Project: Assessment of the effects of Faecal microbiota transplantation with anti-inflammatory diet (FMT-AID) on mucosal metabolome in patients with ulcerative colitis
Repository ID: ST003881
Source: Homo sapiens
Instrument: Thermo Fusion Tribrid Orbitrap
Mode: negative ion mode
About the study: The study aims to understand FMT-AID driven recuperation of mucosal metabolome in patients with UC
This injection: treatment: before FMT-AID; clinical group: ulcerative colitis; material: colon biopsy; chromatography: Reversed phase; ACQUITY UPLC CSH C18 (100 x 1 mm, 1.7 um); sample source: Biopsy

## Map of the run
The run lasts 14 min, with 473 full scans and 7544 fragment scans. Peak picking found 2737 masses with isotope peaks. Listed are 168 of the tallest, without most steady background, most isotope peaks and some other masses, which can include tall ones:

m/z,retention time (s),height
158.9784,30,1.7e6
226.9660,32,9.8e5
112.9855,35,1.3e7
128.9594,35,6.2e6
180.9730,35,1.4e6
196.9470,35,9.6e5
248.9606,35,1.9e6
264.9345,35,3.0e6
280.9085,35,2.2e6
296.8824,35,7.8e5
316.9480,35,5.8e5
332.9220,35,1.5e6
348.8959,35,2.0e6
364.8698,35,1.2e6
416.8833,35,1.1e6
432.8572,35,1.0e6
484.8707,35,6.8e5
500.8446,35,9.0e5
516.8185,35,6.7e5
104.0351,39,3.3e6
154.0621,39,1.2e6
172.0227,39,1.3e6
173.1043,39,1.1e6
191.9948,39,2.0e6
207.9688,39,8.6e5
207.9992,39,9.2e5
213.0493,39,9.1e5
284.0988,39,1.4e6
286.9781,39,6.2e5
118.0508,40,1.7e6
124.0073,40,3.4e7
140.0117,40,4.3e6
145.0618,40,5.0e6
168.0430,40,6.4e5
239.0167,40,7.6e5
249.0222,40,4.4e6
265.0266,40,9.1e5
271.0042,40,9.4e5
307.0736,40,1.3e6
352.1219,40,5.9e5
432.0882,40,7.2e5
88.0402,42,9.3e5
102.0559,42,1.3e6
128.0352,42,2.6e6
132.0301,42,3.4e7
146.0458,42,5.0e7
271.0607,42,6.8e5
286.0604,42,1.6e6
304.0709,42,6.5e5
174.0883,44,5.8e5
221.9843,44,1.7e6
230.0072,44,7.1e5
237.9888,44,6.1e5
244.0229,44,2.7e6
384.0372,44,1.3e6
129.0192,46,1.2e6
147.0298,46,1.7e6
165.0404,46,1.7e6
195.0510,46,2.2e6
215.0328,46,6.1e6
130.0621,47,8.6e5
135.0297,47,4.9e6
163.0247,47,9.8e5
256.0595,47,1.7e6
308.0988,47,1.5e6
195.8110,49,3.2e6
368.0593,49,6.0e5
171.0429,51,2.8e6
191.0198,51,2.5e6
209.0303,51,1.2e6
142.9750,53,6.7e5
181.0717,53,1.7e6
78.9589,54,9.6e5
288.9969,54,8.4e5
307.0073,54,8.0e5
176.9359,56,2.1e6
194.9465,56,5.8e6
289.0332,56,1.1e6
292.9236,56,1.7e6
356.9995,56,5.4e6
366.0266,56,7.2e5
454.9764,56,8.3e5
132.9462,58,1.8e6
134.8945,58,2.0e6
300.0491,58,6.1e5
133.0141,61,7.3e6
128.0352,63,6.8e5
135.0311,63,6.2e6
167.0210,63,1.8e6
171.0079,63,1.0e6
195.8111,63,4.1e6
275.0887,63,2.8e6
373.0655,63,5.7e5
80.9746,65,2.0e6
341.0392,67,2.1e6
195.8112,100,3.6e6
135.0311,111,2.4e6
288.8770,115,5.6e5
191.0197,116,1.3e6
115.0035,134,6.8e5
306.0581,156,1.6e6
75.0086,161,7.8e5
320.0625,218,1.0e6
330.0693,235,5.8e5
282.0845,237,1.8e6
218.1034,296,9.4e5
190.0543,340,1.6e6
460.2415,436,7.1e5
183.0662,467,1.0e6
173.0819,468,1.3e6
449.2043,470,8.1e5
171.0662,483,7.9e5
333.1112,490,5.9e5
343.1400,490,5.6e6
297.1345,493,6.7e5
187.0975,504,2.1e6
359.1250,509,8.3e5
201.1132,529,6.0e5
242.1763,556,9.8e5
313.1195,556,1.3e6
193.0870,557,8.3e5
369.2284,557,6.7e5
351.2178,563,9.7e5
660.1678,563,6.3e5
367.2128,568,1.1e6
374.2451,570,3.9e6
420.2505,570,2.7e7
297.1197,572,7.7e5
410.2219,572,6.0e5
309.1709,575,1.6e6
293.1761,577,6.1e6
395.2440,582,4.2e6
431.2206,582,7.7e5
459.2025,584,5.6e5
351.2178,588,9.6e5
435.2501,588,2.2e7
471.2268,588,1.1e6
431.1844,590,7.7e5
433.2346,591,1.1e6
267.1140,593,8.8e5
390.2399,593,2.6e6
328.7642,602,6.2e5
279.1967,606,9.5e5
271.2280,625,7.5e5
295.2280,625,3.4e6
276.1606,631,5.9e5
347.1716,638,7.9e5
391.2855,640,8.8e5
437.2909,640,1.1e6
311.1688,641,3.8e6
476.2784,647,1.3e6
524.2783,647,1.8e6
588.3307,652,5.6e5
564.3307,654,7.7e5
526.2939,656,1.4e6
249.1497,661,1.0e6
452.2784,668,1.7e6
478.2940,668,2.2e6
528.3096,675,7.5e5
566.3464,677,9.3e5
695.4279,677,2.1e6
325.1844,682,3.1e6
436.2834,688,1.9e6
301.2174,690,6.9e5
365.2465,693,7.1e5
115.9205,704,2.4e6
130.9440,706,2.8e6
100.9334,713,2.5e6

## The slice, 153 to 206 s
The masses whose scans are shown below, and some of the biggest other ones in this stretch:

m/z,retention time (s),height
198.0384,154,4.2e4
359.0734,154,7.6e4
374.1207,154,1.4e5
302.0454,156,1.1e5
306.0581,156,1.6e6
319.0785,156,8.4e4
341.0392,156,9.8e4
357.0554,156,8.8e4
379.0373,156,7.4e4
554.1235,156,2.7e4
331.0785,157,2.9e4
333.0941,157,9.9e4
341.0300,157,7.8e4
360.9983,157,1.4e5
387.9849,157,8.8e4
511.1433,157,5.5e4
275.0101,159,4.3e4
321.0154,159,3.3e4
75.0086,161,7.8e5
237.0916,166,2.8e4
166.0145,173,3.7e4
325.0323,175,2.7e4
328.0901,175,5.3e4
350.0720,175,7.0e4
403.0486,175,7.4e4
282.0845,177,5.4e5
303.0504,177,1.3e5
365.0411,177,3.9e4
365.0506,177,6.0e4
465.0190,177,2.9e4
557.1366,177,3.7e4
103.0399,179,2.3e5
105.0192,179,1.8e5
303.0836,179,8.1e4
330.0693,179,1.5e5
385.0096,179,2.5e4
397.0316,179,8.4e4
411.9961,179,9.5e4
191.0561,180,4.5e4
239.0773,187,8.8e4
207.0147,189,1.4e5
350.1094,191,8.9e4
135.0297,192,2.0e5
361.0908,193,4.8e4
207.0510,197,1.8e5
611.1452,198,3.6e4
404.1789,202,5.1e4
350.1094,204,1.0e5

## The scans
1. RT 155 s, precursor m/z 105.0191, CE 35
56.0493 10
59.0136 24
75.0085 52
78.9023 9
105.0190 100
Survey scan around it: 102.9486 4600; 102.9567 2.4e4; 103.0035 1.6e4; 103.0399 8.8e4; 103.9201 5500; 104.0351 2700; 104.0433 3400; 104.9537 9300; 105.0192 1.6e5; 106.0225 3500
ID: Ion formula C3H5O4-; adduct and structure open.
Peak formulas, by exact mass:
- 105.0190 C3H5O4- (precursor)
- 75.0085 C2H3O3- loss of CH2O
- 59.0136 C2H3O2- loss of CH2O2

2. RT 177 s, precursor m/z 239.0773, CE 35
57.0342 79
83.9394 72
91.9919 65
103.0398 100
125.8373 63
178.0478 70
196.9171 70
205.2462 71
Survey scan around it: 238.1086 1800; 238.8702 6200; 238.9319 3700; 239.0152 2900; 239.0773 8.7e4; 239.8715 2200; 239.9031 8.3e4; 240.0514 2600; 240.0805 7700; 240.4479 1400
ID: Tentative composition C8H15O8-. Much of the strong signal is not assigned to this ion.

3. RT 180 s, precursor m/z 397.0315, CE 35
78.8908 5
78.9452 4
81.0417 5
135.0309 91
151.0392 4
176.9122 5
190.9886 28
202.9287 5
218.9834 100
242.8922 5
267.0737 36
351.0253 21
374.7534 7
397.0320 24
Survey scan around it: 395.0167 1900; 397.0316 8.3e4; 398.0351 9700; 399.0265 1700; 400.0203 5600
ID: Mass differences fit CH2O2 to 351.0253.

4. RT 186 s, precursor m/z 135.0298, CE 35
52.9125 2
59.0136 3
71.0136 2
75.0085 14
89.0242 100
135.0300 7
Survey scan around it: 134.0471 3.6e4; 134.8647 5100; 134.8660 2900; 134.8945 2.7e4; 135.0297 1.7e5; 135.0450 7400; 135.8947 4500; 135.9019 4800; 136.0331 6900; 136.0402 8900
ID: Ion formula C4H7O5-; adduct and structure open.
Peak formulas, by exact mass:
- 135.0300 C4H7O5- (precursor)
- 89.0242 C3H5O3- loss of CH2O2
- 75.0085 C2H3O3- loss of C2H4O2

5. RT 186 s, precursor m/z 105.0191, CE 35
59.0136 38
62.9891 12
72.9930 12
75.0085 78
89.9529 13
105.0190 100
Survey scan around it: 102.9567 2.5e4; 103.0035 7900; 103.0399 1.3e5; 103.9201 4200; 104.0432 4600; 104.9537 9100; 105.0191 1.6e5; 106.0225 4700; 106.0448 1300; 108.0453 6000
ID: Ion formula C3H5O4-; adduct and structure open.
Peak formulas, by exact mass:
- 105.0190 C3H5O4- (precursor)
- 75.0085 C2H3O3- loss of CH2O
- 72.9930 C2HO3- loss of CH4O
- 59.0136 C2H3O2- loss of CH2O2

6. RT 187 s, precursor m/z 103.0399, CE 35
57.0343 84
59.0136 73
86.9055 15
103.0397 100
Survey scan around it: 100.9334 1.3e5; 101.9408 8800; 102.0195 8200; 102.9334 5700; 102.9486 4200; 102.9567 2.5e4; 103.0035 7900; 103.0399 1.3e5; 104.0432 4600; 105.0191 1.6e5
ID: Ion formula C4H7O3-; adduct and structure open.
Peak formulas, by exact mass:
- 103.0397 C4H7O3- (precursor)
- 59.0136 C2H3O2- loss of C2H4O
- 57.0343 C3H5O- loss of CH2O2

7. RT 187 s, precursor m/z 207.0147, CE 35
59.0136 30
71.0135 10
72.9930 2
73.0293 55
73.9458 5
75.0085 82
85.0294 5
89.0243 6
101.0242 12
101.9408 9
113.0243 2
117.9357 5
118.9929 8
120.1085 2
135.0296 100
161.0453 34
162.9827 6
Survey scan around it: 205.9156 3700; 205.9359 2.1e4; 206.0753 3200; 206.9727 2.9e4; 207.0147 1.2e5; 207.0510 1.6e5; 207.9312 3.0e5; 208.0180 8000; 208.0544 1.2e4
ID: Ion C6H7O8-, likely [M-H]- of C6H8O8; structure open.
Peak formulas, by exact mass:
- 135.0296 C4H7O5- loss of C2O3
- 101.0242 C4H5O3- loss of C2H2O5
- 89.0243 C3H5O3- loss of C3H2O5
- 85.0294 C4H5O2- loss of C2H2O6
- 75.0085 C2H3O3- loss of C4H4O5
- 73.0293 C3H5O2- loss of C3H2O6
- 71.0135 C3H3O2- loss of C3H4O6
- 59.0136 C2H3O2- loss of C4H4O6
Ranked candidates for C6H8O8 [M-H]-:
- 3,4-dihydroxy-2-oxalooxybutanoic acid, O=C(O)C(=O)OC(C(=O)O)C(O)CO (0.37)
- 2,3-dihydroxy-4-oxalooxybutanoic acid, O=C(O)C(=O)OCC(O)C(O)C(=O)O (in silico) (0.07)
- 2,4-dihydroxy-3-oxalooxybutanoic acid, O=C(O)C(=O)OC(CO)C(O)C(=O)O (in silico) (0.03)
- other (0.53)

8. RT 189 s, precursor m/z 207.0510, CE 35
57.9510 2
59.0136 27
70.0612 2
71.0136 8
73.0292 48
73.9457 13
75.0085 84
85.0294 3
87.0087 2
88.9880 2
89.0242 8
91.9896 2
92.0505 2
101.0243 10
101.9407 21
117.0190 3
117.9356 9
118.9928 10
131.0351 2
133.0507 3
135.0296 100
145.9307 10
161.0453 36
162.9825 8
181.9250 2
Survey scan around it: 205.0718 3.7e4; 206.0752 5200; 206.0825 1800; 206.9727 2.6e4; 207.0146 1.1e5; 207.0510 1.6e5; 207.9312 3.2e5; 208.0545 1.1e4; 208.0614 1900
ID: Ion formula C7H11O7-; adduct and structure open.
Peak formulas, by exact mass:
- 161.0453 C6H9O5- loss of CH2O2
- 135.0296 C4H7O5- loss of C3H4O2
- 101.0243 C4H5O3- loss of C3H6O4
- 89.0242 C3H5O3- loss of C4H6O4
- 75.0085 C2H3O3- loss of C5H8O4
- 73.0292 C3H5O2- loss of C4H6O5
- 71.0136 C3H3O2- loss of C4H8O5
- 59.0136 C2H3O2- loss of C5H8O5

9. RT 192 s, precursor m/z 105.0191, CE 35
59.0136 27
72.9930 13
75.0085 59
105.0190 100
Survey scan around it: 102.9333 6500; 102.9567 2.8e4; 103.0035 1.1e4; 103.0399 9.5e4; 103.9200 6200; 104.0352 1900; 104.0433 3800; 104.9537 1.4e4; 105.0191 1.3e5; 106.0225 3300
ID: Ion formula C3H5O4-; adduct and structure open.
Peak formulas, by exact mass:
- 105.0190 C3H5O4- (precursor)
- 75.0085 C2H3O3- loss of CH2O
- 72.9930 C2HO3- loss of CH4O
- 59.0136 C2H3O2- loss of CH2O2

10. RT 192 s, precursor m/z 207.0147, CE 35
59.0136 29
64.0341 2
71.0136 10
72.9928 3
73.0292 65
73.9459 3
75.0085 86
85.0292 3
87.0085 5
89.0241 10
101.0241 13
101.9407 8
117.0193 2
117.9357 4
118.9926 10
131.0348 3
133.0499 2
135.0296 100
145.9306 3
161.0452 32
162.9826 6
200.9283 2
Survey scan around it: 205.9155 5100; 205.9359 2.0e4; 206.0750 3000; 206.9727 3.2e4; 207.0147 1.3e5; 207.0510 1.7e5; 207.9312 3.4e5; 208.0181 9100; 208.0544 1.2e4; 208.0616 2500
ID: Ion C6H7O8-, likely [M-H]- of C6H8O8; structure open.
Peak formulas, by exact mass:
- 135.0296 C4H7O5- loss of C2O3
- 101.0241 C4H5O3- loss of C2H2O5
- 89.0241 C3H5O3- loss of C3H2O5
- 87.0085 C3H3O3- loss of C3H4O5
- 75.0085 C2H3O3- loss of C4H4O5
- 73.0292 C3H5O2- loss of C3H2O6
- 71.0136 C3H3O2- loss of C3H4O6
- 59.0136 C2H3O2- loss of C4H4O6
Ranked candidates for C6H8O8 [M-H]-:
- 3,4-dihydroxy-2-oxalooxybutanoic acid, O=C(O)C(=O)OC(C(=O)O)C(O)CO (0.37)
- 2,3-dihydroxy-4-oxalooxybutanoic acid, O=C(O)C(=O)OCC(O)C(O)C(=O)O (in silico) (0.07)
- 2,4-dihydroxy-3-oxalooxybutanoic acid, O=C(O)C(=O)OC(CO)C(O)C(=O)O (in silico) (0.03)
- other (0.53)

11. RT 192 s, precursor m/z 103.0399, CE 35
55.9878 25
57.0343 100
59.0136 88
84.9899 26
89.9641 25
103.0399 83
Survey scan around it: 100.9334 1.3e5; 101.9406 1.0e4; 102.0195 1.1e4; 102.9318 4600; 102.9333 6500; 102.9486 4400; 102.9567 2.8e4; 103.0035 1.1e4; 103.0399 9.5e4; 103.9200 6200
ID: Ion formula C4H7O3-; adduct and structure open.
Peak formulas, by exact mass:
- 103.0399 C4H7O3- (precursor)
- 59.0136 C2H3O2- loss of C2H4O
- 57.0343 C3H5O- loss of CH2O2

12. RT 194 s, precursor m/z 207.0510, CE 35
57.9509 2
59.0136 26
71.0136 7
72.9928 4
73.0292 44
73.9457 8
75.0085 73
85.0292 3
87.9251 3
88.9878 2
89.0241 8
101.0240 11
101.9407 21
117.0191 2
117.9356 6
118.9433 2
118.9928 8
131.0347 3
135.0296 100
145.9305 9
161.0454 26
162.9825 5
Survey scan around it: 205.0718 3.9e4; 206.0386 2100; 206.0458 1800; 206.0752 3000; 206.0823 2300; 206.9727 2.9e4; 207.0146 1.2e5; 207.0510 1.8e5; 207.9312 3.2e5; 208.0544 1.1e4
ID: Ion formula C7H11O7-; adduct and structure open.
Peak formulas, by exact mass:
- 161.0454 C6H9O5- loss of CH2O2
- 135.0296 C4H7O5- loss of C3H4O2
- 101.0240 C4H5O3- loss of C3H6O4
- 89.0241 C3H5O3- loss of C4H6O4
- 75.0085 C2H3O3- loss of C5H8O4
- 73.0292 C3H5O2- loss of C4H6O5
- 71.0136 C3H3O2- loss of C4H8O5
- 59.0136 C2H3O2- loss of C5H8O5

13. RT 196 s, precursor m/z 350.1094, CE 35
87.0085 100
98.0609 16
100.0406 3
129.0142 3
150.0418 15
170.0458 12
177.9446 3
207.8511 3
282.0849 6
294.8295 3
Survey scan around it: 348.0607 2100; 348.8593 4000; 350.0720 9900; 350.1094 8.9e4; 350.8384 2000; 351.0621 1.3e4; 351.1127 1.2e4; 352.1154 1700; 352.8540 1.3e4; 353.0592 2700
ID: Ion C13H20NO10-, likely [M-H]- of C13H21NO10; structure open.
Peak formulas, by exact mass:
- 170.0458 C7H8NO4- loss of C6H12O6
- 98.0609 C5H8NO-
- 87.0085 C3H3O3-
Ranked candidates for C13H21NO10 [M-H]-:
- N-Acetyl-9-O-acetylneuraminic acid, CC(=O)NC1C(O)CC(O)(C(=O)O)OC1C(O)C(O)COC(C)=O (0.47)
- 7-O-Acetyl-N-acetylneuraminic acid, CC(=O)NC1C(O)CC(O)(C(=O)O)OC1C(OC(C)=O)C(O)CO (0.10)
- CC(=O)NC(C(O)CC(=O)C(=O)O)C(O)C(O)C(O)COC(C)=O (0.05)
- CC(=O)NC1C(O)CC(O)(C(=O)O)OC1C(O)C(CO)OC(C)=O (0.04)
- CC(=O)NC1C(OC(C)=O)CC(O)(C(=O)O)OC1C(O)C(O)CO (0.03)
- other (0.31)

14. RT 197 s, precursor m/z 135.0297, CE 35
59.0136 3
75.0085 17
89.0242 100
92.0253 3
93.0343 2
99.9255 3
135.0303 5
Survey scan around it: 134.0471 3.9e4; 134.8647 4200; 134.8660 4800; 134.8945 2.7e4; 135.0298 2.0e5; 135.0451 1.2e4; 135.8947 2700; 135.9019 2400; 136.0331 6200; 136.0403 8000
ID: Ion formula C4H7O5-; adduct and structure open.
Peak formulas, by exact mass:
- 135.0303 C4H7O5- (precursor)
- 89.0242 C3H5O3- loss of CH2O2
- 75.0085 C2H3O3- loss of C2H4O2

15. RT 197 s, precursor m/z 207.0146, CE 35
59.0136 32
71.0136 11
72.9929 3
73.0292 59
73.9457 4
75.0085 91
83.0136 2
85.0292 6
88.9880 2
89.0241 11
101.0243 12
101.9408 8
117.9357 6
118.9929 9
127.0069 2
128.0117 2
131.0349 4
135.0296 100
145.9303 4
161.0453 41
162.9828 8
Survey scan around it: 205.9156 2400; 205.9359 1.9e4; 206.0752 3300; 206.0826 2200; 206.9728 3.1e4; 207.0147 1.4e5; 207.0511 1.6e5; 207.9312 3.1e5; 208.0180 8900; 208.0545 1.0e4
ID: Ion C6H7O8-, likely [M-H]- of C6H8O8; structure open.
Peak formulas, by exact mass:
- 135.0296 C4H7O5- loss of C2O3
- 101.0243 C4H5O3- loss of C2H2O5
- 89.0241 C3H5O3- loss of C3H2O5
- 85.0292 C4H5O2- loss of C2H2O6
- 75.0085 C2H3O3- loss of C4H4O5
- 73.0292 C3H5O2- loss of C3H2O6
- 71.0136 C3H3O2- loss of C3H4O6
- 59.0136 C2H3O2- loss of C4H4O6
Ranked candidates for C6H8O8 [M-H]-:
- 3,4-dihydroxy-2-oxalooxybutanoic acid, O=C(O)C(=O)OC(C(=O)O)C(O)CO (0.37)
- 2,3-dihydroxy-4-oxalooxybutanoic acid, O=C(O)C(=O)OCC(O)C(O)C(=O)O (in silico) (0.07)
- 2,4-dihydroxy-3-oxalooxybutanoic acid, O=C(O)C(=O)OC(CO)C(O)C(=O)O (in silico) (0.03)
- other (0.53)

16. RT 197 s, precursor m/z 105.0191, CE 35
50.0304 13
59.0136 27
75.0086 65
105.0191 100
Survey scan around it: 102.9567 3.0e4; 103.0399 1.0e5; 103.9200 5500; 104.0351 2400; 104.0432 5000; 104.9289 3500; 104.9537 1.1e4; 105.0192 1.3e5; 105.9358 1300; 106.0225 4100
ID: Ion formula C3H5O4-; adduct and structure open.
Peak formulas, by exact mass:
- 105.0191 C3H5O4- (precursor)
- 75.0086 C2H3O3- loss of CH2O
- 59.0136 C2H3O2- loss of CH2O2

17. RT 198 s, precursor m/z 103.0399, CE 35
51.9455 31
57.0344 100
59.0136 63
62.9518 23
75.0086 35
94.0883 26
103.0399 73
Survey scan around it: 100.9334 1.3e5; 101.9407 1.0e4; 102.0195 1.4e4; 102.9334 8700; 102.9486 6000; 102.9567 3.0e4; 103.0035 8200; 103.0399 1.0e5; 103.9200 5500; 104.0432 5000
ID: Ion formula C4H7O3-; adduct and structure open.
Peak formulas, by exact mass:
- 103.0399 C4H7O3- (precursor)
- 75.0086 C2H3O3- loss of C2H4
- 59.0136 C2H3O2- loss of C2H4O
- 57.0344 C3H5O- loss of CH2O2

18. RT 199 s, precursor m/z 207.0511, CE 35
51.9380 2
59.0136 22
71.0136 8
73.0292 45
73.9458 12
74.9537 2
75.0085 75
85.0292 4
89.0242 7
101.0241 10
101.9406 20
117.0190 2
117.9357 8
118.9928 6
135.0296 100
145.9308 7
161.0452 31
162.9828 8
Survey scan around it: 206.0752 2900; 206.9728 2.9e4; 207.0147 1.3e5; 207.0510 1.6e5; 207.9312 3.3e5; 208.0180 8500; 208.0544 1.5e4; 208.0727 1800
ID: Ion formula C7H11O7-; adduct and structure open.
Peak formulas, by exact mass:
- 161.0452 C6H9O5- loss of CH2O2
- 135.0296 C4H7O5- loss of C3H4O2
- 101.0241 C4H5O3- loss of C3H6O4
- 89.0242 C3H5O3- loss of C4H6O4
- 85.0292 C4H5O2- loss of C3H6O5
- 75.0085 C2H3O3- loss of C5H8O4
- 73.0292 C3H5O2- loss of C4H6O5
- 71.0136 C3H3O2- loss of C4H8O5
- 59.0136 C2H3O2- loss of C5H8O5

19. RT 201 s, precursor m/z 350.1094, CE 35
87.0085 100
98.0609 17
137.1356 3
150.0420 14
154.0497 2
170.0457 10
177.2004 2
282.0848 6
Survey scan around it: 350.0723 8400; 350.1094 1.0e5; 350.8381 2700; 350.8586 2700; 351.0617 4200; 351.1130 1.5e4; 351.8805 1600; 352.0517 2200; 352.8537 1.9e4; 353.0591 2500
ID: Ion C13H20NO10-, likely [M-H]- of C13H21NO10; structure open. Class: Organooxygen compounds.
Peak formulas, by exact mass:
- 170.0457 C7H8NO4- loss of C6H12O6
- 98.0609 C5H8NO-
- 87.0085 C3H3O3-
Ranked candidates for C13H21NO10 [M-H]-:
- N-Acetyl-9-O-acetylneuraminic acid, CC(=O)NC1C(O)CC(O)(C(=O)O)OC1C(O)C(O)COC(C)=O (0.47)
- 7-O-Acetyl-N-acetylneuraminic acid, CC(=O)NC1C(O)CC(O)(C(=O)O)OC1C(OC(C)=O)C(O)CO (0.10)
- CC(=O)NC(C(O)CC(=O)C(=O)O)C(O)C(O)C(O)COC(C)=O (0.05)
- CC(=O)NC1C(O)CC(O)(C(=O)O)OC1C(O)C(CO)OC(C)=O (0.04)
- CC(=O)NC1C(OC(C)=O)CC(O)(C(=O)O)OC1C(O)C(O)CO (0.03)
- other (0.31)

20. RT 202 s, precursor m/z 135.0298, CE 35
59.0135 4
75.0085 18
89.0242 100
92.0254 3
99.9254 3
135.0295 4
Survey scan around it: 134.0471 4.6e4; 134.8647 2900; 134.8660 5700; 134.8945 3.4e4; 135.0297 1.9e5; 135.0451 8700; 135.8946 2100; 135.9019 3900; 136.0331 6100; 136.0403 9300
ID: Ion formula C4H7O5-; adduct and structure open.
Peak formulas, by exact mass:
- 135.0295 C4H7O5- (precursor)
- 89.0242 C3H5O3- loss of CH2O2
- 75.0085 C2H3O3- loss of C2H4O2
- 59.0135 C2H3O2- loss of C2H4O3

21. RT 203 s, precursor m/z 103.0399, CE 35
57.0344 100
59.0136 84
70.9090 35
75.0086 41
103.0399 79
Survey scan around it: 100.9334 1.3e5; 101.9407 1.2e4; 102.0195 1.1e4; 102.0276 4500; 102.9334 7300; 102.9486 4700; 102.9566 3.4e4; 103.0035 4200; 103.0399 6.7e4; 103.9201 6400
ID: Ion formula C4H7O3-; adduct and structure open.
Peak formulas, by exact mass:
- 103.0399 C4H7O3- (precursor)
- 75.0086 C2H3O3- loss of C2H4
- 59.0136 C2H3O2- loss of C2H4O
- 57.0344 C3H5O- loss of CH2O2

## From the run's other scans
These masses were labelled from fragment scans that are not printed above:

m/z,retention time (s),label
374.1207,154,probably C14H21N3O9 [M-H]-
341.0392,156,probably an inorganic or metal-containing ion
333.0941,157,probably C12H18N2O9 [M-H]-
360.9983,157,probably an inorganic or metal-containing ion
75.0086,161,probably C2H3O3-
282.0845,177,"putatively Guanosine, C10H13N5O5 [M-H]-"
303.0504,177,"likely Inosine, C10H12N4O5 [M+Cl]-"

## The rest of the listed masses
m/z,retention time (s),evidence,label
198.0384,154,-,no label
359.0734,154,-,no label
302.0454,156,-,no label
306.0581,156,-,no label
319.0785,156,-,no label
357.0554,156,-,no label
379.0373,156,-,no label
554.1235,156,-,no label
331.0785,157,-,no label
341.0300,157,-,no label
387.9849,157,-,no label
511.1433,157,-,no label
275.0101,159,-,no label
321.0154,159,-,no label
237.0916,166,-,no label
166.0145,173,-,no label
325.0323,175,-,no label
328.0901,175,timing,probably [M+HCOO]- of the molecule that gives 282.0845 (putatively Guanosine)
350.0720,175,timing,probably [M-H+HCOONa]- of the molecule that gives 282.0845 (putatively Guanosine)
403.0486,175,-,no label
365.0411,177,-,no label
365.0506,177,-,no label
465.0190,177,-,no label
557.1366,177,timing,probably [2M+Na-2H]- of the molecule that gives 303.0504 (likely Inosine)
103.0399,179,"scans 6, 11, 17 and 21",C4H7O3-
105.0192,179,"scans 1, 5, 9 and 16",C3H5O4-
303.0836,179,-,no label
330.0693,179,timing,probably [M+NO3]- of the molecule that gives 303.0504 (likely Inosine)
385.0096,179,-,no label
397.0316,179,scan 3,no label
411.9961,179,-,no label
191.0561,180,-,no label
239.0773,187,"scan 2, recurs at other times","tentatively C8H15O8- (the spectrum may be mixed) (perhaps background, or a peak's tail)"
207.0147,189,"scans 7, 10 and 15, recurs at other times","probably C6H8O8 [M-H]- (perhaps background, or a peak's tail)"
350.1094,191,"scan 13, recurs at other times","probably C13H21NO10 [M-H]- (perhaps background, or a peak's tail)"
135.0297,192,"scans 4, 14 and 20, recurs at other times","C4H7O5- (perhaps background, or a peak's tail)"
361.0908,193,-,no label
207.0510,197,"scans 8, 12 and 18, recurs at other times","C7H11O7- (perhaps background, or a peak's tail)"
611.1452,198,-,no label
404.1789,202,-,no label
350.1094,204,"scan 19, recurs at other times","probably C13H21NO10 [M-H]- (perhaps background, or a peak's tail)"

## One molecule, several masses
- At 177 s, 3 masses probably come from one molecule, putatively Guanosine (C10H13N5O5): 282.0845 [M-H]-, 328.0901 [M+HCOO]- and 350.0720 [M-H+HCOONa]-.
- At 177 s, 3 masses probably come from one molecule, likely Inosine (C10H12N4O5): 303.0504 [M+Cl]-, 330.0693 [M+NO3]- and 557.1366 [2M+Na-2H]-.